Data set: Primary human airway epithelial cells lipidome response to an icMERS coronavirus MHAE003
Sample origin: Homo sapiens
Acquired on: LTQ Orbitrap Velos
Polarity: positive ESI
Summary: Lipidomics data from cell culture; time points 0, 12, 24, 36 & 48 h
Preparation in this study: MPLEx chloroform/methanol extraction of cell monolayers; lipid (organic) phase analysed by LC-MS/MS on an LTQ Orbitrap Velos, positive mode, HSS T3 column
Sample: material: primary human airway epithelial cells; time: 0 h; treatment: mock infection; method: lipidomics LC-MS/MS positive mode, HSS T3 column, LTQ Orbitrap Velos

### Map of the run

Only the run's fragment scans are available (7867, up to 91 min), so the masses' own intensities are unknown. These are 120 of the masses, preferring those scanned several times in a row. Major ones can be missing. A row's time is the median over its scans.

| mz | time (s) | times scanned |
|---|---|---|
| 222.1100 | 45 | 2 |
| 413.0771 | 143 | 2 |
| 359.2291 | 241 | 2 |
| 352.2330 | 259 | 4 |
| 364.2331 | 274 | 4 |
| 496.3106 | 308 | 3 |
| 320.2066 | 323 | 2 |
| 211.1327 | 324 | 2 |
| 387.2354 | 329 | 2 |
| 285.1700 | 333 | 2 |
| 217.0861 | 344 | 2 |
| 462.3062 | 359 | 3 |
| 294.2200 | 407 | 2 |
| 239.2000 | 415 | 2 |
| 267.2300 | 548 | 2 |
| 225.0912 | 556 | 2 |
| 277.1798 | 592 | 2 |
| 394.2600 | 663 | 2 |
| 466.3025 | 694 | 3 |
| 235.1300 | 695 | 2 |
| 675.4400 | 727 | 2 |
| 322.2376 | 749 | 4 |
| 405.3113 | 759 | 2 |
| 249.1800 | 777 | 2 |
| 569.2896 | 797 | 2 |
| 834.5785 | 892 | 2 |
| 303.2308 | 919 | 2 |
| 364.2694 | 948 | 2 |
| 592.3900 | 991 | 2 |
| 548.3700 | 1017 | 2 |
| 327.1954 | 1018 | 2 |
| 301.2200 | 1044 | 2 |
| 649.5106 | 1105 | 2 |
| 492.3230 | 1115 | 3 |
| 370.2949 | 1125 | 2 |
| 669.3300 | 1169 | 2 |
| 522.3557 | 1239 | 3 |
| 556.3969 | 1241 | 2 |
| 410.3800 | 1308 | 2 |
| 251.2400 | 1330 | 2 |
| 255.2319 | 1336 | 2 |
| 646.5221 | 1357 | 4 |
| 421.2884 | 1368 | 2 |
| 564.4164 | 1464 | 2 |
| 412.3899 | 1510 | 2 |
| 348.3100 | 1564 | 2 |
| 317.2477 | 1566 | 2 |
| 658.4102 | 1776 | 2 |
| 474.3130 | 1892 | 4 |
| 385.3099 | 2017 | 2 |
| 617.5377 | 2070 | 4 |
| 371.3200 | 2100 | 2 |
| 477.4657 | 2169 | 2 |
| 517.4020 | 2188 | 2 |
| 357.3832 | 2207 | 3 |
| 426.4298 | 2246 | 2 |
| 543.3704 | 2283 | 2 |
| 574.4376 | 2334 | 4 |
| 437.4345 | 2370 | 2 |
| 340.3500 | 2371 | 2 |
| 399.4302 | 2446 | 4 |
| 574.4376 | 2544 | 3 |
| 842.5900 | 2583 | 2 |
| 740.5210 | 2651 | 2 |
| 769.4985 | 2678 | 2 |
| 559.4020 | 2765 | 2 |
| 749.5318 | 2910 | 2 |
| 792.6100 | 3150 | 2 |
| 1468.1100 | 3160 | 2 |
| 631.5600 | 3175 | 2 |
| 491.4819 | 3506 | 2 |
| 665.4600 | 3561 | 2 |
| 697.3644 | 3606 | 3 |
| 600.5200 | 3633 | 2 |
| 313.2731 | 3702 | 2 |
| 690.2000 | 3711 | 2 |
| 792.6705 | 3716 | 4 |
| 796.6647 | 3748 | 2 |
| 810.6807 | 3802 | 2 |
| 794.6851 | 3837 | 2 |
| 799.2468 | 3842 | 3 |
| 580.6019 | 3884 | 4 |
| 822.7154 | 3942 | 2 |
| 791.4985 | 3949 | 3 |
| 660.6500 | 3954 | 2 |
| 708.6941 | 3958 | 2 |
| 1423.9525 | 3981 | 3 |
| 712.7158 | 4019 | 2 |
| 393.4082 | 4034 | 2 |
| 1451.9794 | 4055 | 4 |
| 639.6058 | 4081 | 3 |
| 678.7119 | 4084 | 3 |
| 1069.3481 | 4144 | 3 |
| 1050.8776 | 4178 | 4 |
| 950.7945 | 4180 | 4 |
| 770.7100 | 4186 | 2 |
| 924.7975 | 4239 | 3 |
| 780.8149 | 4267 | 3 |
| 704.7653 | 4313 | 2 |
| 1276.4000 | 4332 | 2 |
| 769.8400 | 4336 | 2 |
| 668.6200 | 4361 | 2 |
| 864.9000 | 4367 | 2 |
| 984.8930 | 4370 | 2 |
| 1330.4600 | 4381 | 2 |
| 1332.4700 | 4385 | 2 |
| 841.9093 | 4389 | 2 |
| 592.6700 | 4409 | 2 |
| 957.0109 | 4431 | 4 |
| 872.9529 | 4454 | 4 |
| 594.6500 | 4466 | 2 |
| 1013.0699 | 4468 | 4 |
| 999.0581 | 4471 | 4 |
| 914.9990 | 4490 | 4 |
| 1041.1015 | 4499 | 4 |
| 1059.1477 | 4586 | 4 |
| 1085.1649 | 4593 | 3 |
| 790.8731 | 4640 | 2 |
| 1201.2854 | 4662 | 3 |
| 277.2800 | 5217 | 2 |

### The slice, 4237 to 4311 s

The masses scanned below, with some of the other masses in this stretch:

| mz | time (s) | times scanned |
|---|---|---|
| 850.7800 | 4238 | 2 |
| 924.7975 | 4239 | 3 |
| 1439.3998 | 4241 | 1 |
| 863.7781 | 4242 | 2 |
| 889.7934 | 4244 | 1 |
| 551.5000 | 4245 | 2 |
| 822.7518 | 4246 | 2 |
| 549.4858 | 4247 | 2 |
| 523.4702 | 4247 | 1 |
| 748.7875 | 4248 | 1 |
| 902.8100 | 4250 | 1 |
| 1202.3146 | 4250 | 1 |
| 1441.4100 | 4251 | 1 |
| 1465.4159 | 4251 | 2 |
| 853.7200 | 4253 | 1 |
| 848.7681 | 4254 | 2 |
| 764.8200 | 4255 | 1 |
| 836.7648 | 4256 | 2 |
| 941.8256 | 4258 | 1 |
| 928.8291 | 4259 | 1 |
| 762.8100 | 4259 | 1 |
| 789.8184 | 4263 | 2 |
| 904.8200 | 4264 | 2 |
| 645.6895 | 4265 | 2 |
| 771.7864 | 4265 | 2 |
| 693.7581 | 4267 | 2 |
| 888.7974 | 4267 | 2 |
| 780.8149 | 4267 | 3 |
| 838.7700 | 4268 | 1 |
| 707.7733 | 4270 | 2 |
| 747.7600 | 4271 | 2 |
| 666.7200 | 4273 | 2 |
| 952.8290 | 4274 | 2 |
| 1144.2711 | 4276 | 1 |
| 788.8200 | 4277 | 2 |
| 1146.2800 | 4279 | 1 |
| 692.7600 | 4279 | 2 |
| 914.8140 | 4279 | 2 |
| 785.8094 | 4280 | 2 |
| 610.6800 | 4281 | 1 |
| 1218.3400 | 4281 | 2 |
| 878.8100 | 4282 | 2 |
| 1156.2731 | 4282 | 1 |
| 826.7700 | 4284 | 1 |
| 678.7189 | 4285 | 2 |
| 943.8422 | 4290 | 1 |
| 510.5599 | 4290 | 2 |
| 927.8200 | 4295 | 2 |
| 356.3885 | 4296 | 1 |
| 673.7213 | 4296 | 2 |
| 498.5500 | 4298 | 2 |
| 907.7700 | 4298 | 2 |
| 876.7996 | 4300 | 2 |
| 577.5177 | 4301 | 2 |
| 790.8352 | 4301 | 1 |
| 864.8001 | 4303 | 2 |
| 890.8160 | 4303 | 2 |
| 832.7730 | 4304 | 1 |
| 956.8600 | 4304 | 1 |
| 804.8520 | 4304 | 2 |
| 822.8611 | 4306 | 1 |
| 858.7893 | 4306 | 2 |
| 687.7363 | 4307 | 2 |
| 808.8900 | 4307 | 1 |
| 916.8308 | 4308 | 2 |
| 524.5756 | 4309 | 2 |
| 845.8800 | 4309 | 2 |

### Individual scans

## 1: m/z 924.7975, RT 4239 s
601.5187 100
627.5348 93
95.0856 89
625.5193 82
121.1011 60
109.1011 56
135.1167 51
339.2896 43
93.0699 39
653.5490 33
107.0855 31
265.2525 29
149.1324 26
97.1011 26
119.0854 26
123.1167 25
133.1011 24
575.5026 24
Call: Level 3: TG 56:6 | C59H102O6 | [M+NH4]+.
Peak assignments:
- 653.5490 C43H73O4+
- 627.5348 C41H71O4+
- 625.5193 C41H69O4+
- 601.5187 C39H69O4+
- 575.5026 C37H67O4+
- 339.2896 C21H39O3+
- 265.2525 C18H33O+
- 149.1324 C11H17+
- 135.1167 C10H15+
- 133.1011 C10H13+
- 123.1167 C9H15+
- 121.1011 C9H13+
- 119.0854 C9H11+
- 109.1011 C8H13+
- 107.0855 C8H11+
- 97.1011 C7H13+
- 95.0856 C7H11+
- 93.0699 C7H9+

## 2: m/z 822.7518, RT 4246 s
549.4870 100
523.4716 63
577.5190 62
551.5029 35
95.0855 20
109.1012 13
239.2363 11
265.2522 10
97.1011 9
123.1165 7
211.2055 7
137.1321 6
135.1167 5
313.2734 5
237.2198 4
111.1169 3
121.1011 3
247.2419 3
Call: Lipid: TG 48:1 (C51H96O6, [M+NH4]+).
Peak assignments:
- 577.5190 C37H69O4+
- 551.5029 C35H67O4+
- 549.4870 C35H65O4+
- 523.4716 C33H63O4+
- 313.2734 C19H37O3+
- 265.2522 C18H33O+
- 239.2363 C16H31O+
- 211.2055 C14H27O+
- 137.1321 C10H17+
- 135.1167 C10H15+
- 123.1165 C9H15+
- 109.1012 C8H13+
- 97.1011 C7H13+
- 95.0855 C7H11+

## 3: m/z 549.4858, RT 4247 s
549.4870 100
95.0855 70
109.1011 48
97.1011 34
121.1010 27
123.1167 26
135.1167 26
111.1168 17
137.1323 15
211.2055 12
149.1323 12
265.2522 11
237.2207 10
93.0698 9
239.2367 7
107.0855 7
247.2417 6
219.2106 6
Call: Likely formula C35H66O5 ([M+H-H2O]+, ion C35H65O4+). (p = 0.92). Likely class: Glycerolipids.
Peak assignments:
- 549.4870 C35H65O4+ precursor
- 265.2522 C18H33O+
- 247.2417 C18H31+
- 239.2367 C16H31O+
- 237.2207 C16H29O+
- 219.2106 C16H27+
- 211.2055 C14H27O+
- 149.1323 C11H17+
- 137.1323 C10H17+
- 135.1167 C10H15+
- 123.1167 C9H15+
- 121.1010 C9H13+
- 111.1168 C8H15+
- 109.1011 C8H13+
- 107.0855 C8H11+
- 97.1011 C7H13+
- 95.0855 C7H11+
- 93.0698 C7H9+

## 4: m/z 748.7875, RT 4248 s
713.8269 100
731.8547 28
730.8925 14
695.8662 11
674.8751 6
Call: Best ion formula, uncertain: C50H102NO2+. This scan alone may not settle the call. Much of the strong signal is not assigned to this ion.

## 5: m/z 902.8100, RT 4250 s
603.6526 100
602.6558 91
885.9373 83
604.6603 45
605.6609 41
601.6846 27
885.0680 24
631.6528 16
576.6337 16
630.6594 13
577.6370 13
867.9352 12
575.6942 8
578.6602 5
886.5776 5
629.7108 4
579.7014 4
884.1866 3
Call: The ion is C57H108NO6+. This scan alone may not settle the call.

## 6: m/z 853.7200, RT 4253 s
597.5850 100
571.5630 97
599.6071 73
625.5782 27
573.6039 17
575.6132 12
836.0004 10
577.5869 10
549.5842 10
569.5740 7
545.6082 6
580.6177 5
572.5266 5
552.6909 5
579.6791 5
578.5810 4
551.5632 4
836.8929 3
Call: Likely formula C53H98O6 ([M+Na]+, ion C53H98NaO6+). This scan alone may not settle the call. (p = 0.82).
Peak assignments:
- 625.5782 C39H77O5+
- 599.6071 C40H80NaO+
- 597.5850 C38H77O4+
- 575.6132 C40H79O+
- 571.5630 C36H75O4+

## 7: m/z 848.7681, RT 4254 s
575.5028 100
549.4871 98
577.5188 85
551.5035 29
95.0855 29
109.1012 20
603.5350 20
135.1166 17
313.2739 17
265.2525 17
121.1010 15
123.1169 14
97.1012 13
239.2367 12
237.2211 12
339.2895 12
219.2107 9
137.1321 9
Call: Comes out with scan 6, and together they fit one molecule, C53H98O6, as [M+Na]+ there and [M+NH4]+ here. Lipid: TG 50:2 (C53H98O6, [M+NH4]+).
Peak assignments:
- 603.5350 C39H71O4+
- 577.5188 C37H69O4+
- 575.5028 C37H67O4+
- 551.5035 C35H67O4+
- 549.4871 C35H65O4+
- 339.2895 C21H39O3+
- 313.2739 C19H37O3+
- 265.2525 C18H33O+
- 239.2367 C16H31O+
- 237.2211 C16H29O+
- 219.2107 C16H27+
- 137.1321 C10H17+
- 135.1166 C10H15+
- 123.1169 C9H15+
- 121.1010 C9H13+
- 109.1012 C8H13+
- 97.1012 C7H13+
- 95.0855 C7H11+

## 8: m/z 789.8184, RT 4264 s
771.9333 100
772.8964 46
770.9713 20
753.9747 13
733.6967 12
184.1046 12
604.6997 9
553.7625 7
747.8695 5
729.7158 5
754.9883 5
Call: Best ion formula, uncertain: C52H105N2O2+. Another ion of the same compound would help confirm this.

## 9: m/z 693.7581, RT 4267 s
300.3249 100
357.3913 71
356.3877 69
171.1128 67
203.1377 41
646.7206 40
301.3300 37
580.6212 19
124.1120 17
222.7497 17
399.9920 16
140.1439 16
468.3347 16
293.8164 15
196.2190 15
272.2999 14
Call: Small ions: 140.1439 C9H18N+, 124.1120 C8H14N+.

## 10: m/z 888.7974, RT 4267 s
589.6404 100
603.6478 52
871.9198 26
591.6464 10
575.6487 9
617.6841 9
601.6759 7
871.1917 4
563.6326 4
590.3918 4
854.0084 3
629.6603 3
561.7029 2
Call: Best ion formula, uncertain: C56H106NO6+.

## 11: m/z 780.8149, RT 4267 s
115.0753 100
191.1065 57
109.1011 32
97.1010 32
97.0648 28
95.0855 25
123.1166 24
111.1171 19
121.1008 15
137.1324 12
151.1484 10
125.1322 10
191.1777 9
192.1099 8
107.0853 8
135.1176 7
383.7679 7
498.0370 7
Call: Small ions: 151.1484 C11H19+, 137.1324 C10H17+, 135.1176 C10H15+, 125.1322 C9H17+, 123.1166 C9H15+, 121.1008 C9H13+, 111.1171 C8H15+, 109.1011 C8H13+, 107.0853 C8H11+, 97.1010 C7H13+, 95.0855 C7H11+.

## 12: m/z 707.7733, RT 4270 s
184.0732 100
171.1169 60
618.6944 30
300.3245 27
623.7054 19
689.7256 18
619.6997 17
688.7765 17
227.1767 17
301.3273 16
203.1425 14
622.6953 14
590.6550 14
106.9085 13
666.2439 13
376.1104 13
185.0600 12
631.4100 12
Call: Small ions: 171.1169 C13H15+.

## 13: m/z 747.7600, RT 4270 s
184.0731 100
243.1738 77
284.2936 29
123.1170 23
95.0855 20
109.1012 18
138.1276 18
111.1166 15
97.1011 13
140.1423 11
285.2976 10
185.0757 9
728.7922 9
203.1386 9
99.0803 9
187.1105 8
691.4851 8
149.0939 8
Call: Small ions: 140.1423 C9H18N+, 138.1276 C9H16N+, 123.1170 C9H15+, 111.1166 C8H15+, 109.1012 C8H13+, 97.1011 C7H13+, 95.0855 C7H11+.

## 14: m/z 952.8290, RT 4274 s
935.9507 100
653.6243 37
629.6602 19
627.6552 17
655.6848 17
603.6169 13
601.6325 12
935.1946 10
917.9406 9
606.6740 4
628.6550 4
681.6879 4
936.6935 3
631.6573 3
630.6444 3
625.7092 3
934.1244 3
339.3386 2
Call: Best ion formula, uncertain: C61H110NO6+.

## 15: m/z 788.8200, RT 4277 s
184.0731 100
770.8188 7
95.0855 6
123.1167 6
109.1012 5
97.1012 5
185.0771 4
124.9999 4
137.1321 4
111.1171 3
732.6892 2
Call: Small ions: 123.1167 C9H15+, 109.1012 C8H13+, 97.1012 C7H13+, 95.0855 C7H11+.

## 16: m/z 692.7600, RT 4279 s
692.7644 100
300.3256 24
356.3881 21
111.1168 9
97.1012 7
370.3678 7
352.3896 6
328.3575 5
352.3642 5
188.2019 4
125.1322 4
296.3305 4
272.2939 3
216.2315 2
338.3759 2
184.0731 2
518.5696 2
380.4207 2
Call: Likely inorganic or metal-containing ion. This scan alone may not settle the call. (p = 0.78)

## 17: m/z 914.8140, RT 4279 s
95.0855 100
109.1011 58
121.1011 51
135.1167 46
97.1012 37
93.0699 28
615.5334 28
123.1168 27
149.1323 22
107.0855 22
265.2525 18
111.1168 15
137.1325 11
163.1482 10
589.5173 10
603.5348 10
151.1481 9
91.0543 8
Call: Level 3: TG 55:4 | C58H104O6 | [M+NH4]+.
Peak assignments:
- 615.5334 C40H71O4+
- 603.5348 C39H71O4+
- 589.5173 C38H69O4+
- 265.2525 C18H33O+
- 163.1482 C12H19+
- 151.1481 C11H19+
- 149.1323 C11H17+
- 137.1325 C10H17+
- 135.1167 C10H15+
- 123.1168 C9H15+
- 121.1011 C9H13+
- 111.1168 C8H15+
- 109.1011 C8H13+
- 107.0855 C8H11+
- 97.1012 C7H13+
- 95.0855 C7H11+
- 93.0699 C7H9+
- 91.0543 C7H7+

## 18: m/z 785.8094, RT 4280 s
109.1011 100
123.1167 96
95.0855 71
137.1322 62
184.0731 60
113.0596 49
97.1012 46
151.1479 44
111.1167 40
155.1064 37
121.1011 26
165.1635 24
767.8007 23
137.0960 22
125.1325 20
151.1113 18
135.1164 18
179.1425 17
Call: Mass differences fit H2O to 767.8007. Small ions: 165.1635 C12H21+, 151.1479 C11H19+, 137.1322 C10H17+, 135.1164 C10H15+, 125.1325 C9H17+, 123.1167 C9H15+, 121.1011 C9H13+, 111.1167 C8H15+, 109.1011 C8H13+, 97.1012 C7H13+, 95.0855 C7H11+.

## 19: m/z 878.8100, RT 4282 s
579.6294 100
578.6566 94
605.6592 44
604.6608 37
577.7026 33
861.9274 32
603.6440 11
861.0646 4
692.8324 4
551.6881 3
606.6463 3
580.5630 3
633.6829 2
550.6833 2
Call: Best ion formula, uncertain: C55H106NO6+. What was isolated is the M+2 isotope of that ion. (p = 0.64)

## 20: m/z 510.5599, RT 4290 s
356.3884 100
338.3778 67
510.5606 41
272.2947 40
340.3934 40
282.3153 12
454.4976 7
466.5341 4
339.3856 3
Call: Likely formula C34H72NO ([M]+, ion C34H72NO+). (p = 0.76).
Ranked candidates for C34H72NO [M]+:
- CCCCCCCCCCCCCCCCC[N+](CCO)(CCCC)CCCCCCCCCCC (in silico) (14%)
- not listed (86%)
Peak assignments:
- 510.5606 C34H72NO+ precursor
- 454.4976 C30H64NO+ (loss of C4H8)
- 356.3884 C23H50NO+ (loss of C11H22)
- 340.3934 C23H50N+ (loss of C11H22O)
- 338.3778 C23H48N+ (loss of C11H24O)
- 282.3153 C19H40N+
- 272.2947 C17H38NO+

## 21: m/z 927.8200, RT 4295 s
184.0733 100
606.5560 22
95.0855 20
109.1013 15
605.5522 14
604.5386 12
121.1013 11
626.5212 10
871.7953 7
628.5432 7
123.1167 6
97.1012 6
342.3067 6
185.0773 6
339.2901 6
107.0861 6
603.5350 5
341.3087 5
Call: Small ions: 123.1167 C9H15+, 121.1013 C9H13+, 109.1013 C8H13+, 107.0861 C8H11+, 97.1012 C7H13+, 95.0855 C7H11+.

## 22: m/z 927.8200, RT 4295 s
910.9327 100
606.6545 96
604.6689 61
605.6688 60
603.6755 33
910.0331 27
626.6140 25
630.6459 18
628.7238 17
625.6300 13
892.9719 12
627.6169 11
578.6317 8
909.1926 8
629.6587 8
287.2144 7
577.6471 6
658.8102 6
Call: Best ion formula, uncertain: C59H108NO6+. What was isolated is the M+1 isotope of that ion.

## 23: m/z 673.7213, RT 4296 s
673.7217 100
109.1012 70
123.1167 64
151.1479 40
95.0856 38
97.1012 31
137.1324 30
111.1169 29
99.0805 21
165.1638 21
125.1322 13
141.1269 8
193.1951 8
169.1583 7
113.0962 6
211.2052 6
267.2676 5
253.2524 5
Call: Ranked ion formulas (unconfirmed): C47H93O+ 0.70. Top candidate: [M+H]+ of C47H92O. Assuming C47H93O+: peaks explained: 267.2676 C18H35O+, 253.2524 C17H33O+, 211.2052 C14H27O+, 193.1951 C14H25+, 169.1583 C11H21O+, 165.1638 C12H21+, 151.1479 C11H19+, 141.1269 C9H17O+, 137.1324 C10H17+, 125.1322 C9H17+, 123.1167 C9H15+, 113.0962 C7H13O+, 111.1169 C8H15+, 109.1012 C8H13+, 99.0805 C6H11O+, 97.1012 C7H13+, 95.0856 C7H11+.

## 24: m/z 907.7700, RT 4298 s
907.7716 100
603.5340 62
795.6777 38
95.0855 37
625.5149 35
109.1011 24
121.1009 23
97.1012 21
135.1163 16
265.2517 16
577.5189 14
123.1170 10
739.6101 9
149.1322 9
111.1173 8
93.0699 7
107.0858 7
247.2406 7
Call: Best ion formula, uncertain: C57H104NaO6+.
Peak assignments:
- 907.7716 C57H104NaO6+ precursor
- 795.6777 C50H92NaO5+ (loss of C7H12O)
- 149.1322 C11H17+
- 135.1163 C10H15+
- 123.1170 C9H15+
- 121.1009 C9H13+
- 111.1173 C8H15+
- 109.1011 C8H13+
- 107.0858 C8H11+
- 97.1012 C7H13+
- 95.0855 C7H11+
- 93.0699 C7H9+

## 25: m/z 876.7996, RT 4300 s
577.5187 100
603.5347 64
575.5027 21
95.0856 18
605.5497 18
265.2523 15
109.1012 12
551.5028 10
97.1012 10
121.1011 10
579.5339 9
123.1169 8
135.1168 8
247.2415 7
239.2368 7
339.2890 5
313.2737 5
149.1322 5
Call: Lipid: TG 52:2 (C55H102O6, [M+NH4]+).
Peak assignments:
- 605.5497 C39H73O4+
- 603.5347 C39H71O4+
- 579.5339 C37H71O4+
- 577.5187 C37H69O4+
- 575.5027 C37H67O4+
- 551.5028 C35H67O4+
- 339.2890 C21H39O3+
- 313.2737 C19H37O3+
- 265.2523 C18H33O+
- 247.2415 C18H31+
- 239.2368 C16H31O+
- 149.1322 C11H17+
- 135.1168 C10H15+
- 123.1169 C9H15+
- 121.1011 C9H13+
- 109.1012 C8H13+
- 97.1012 C7H13+
- 95.0856 C7H11+

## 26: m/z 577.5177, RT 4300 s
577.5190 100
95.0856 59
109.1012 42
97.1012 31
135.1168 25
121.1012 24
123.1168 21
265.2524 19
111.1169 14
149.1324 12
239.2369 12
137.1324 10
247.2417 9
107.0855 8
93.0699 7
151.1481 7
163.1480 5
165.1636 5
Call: The ion is C37H69O4+. (p = 1.00).
Peak assignments:
- 577.5190 C37H69O4+ precursor
- 265.2524 C18H33O+
- 247.2417 C18H31+
- 239.2369 C16H31O+
- 165.1636 C12H21+
- 163.1480 C12H19+
- 151.1481 C11H19+
- 149.1324 C11H17+
- 137.1324 C10H17+
- 135.1168 C10H15+
- 123.1168 C9H15+
- 121.1012 C9H13+
- 111.1169 C8H15+
- 109.1012 C8H13+
- 107.0855 C8H11+
- 97.1012 C7H13+
- 95.0856 C7H11+
- 93.0699 C7H9+

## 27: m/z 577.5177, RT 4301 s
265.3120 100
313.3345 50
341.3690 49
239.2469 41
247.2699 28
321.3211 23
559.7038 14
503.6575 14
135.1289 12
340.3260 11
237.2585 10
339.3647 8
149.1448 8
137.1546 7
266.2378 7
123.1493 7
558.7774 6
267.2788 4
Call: The ion is C37H69O4+. This scan alone may not settle the call.

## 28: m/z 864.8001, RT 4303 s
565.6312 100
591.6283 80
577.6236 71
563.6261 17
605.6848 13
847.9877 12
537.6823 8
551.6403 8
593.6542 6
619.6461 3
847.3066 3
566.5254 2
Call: The ion is C54H106NO6+. This scan alone may not settle the call. (p = 0.98).
Peak assignments:
- 565.6312 C39H81O+

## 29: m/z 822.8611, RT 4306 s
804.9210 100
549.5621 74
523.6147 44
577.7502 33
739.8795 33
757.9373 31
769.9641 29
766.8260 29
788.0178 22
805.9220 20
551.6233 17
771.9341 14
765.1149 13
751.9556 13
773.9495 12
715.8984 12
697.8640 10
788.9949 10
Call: Best ion formula, uncertain: C54H112NO3+. Another ion of the same compound would help confirm this.

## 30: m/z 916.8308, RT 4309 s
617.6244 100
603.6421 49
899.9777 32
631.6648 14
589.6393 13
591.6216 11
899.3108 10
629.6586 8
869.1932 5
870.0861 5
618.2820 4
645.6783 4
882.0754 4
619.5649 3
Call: Likely formula C58H106O6 ([M+NH4]+, ion C58H110NO6+). (p = 0.90).
Peak assignments:
- 629.6586 C44H85O+
- 617.6244 C42H81O2+
- 603.6421 C42H83O+

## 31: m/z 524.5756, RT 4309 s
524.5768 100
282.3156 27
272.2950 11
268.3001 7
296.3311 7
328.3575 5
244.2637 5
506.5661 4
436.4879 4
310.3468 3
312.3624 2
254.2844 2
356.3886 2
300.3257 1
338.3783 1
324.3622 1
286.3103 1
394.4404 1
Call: Likely formula C35H73NO ([M+H]+, ion C35H74NO+). (p = 0.96). Likely class: Organonitrogen compounds.
Ranked candidates for C35H73NO [M+H]+:
- CCCCCCCCCCCCCCCCCC[NH+]([O-])CCCCCCCCCCCCCCCCC (in silico) (12%)
- not listed (88%)
Peak assignments:
- 524.5768 C35H74NO+ precursor
- 506.5661 C35H72N+ (loss of H2O)
- 436.4879 C30H62N+ (loss of C5H12O)
- 356.3886 C23H50NO+ (loss of C12H24)
- 338.3783 C23H48N+ (loss of C12H26O)
- 328.3575 C21H46NO+ (loss of C14H28)
- 324.3622 C22H46N+
- 312.3624 C21H46N+
- 310.3468 C21H44N+
- 300.3257 C19H42NO+
- 296.3311 C20H42N+
- 282.3156 C19H40N+
- 272.2950 C17H38NO+
- 268.3001 C18H38N+
- 254.2844 C17H36N+
- 244.2637 C15H34NO+

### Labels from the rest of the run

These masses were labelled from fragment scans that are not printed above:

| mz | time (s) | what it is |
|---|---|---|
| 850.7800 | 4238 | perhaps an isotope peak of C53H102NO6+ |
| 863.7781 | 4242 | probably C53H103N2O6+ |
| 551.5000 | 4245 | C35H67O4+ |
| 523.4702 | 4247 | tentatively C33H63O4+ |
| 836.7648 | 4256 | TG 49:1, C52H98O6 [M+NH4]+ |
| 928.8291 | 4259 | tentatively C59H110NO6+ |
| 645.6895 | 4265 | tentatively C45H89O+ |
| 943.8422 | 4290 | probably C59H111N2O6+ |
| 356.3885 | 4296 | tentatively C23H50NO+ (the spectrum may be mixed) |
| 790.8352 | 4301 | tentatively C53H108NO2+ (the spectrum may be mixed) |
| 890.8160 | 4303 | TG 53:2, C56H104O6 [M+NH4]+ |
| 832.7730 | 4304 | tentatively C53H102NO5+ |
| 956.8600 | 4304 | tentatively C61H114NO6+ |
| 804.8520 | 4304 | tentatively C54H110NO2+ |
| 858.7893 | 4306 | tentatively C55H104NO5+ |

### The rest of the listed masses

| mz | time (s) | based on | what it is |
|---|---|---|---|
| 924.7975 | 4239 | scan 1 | TG 56:6, C59H102O6 [M+NH4]+ |
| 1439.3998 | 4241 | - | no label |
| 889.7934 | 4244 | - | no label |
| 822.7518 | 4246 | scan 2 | TG 48:1, C51H96O6 [M+NH4]+ |
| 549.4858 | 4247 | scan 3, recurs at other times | probably C35H66O5 [M+H-H2O]+ (perhaps background, or a peak's tail) |
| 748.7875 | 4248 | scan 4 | tentatively C50H102NO2+ (the spectrum may be mixed) |
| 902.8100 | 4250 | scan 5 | probably C57H108NO6+ |
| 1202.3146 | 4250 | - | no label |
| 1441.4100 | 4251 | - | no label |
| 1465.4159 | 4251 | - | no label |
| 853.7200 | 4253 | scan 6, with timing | probably [M+Na]+ of the molecule that gives 848.7681 (TG 50:2) |
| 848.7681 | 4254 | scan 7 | TG 50:2, C53H98O6 [M+NH4]+ |
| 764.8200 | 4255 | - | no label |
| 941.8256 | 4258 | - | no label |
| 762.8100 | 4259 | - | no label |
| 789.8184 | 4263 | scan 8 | tentatively C52H105N2O2+ |
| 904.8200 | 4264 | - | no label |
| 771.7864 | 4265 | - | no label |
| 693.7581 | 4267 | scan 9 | no label |
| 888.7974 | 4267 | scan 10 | tentatively C56H106NO6+ |
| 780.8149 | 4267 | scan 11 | no label |
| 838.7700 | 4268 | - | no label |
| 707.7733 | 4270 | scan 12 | no label |
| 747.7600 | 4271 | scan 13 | no label |
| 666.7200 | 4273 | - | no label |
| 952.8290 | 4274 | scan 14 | tentatively C61H110NO6+ |
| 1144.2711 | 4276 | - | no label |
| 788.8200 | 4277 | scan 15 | no label |
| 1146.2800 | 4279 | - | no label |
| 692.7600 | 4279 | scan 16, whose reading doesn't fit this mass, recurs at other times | no label (perhaps background, or a peak's tail) |
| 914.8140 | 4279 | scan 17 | TG 55:4, C58H104O6 [M+NH4]+ |
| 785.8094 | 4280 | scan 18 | no label |
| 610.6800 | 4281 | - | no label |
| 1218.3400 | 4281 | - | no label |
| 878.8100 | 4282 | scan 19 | perhaps an isotope peak of C55H106NO6+ |
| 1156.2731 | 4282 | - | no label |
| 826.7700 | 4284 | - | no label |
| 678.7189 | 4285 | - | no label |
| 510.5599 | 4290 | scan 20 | probably C34H72NO [M]+ |
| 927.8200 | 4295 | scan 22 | perhaps an isotope peak of C59H108NO6+ |
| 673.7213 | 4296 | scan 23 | no label |
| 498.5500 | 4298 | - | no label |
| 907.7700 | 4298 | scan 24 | tentatively C57H104NaO6+ |
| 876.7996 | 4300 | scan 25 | TG 52:2, C55H102O6 [M+NH4]+ |
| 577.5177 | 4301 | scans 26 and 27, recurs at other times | C37H69O4+ (perhaps background, or a peak's tail) |
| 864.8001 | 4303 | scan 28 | probably C54H106NO6+ |
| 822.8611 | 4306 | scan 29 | tentatively C54H112NO3+ |
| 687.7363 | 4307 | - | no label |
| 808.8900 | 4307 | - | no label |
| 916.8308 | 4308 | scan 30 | probably C58H106O6 [M+NH4]+ |
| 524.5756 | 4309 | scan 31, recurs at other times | probably C35H73NO [M+H]+ (perhaps background, or a peak's tail) |
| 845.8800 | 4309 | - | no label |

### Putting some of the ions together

- At 4254 s, 2 masses probably come from one molecule, TG 50:2 (C53H98O6): 848.7681 [M+NH4]+ and 853.7200 [M+Na]+.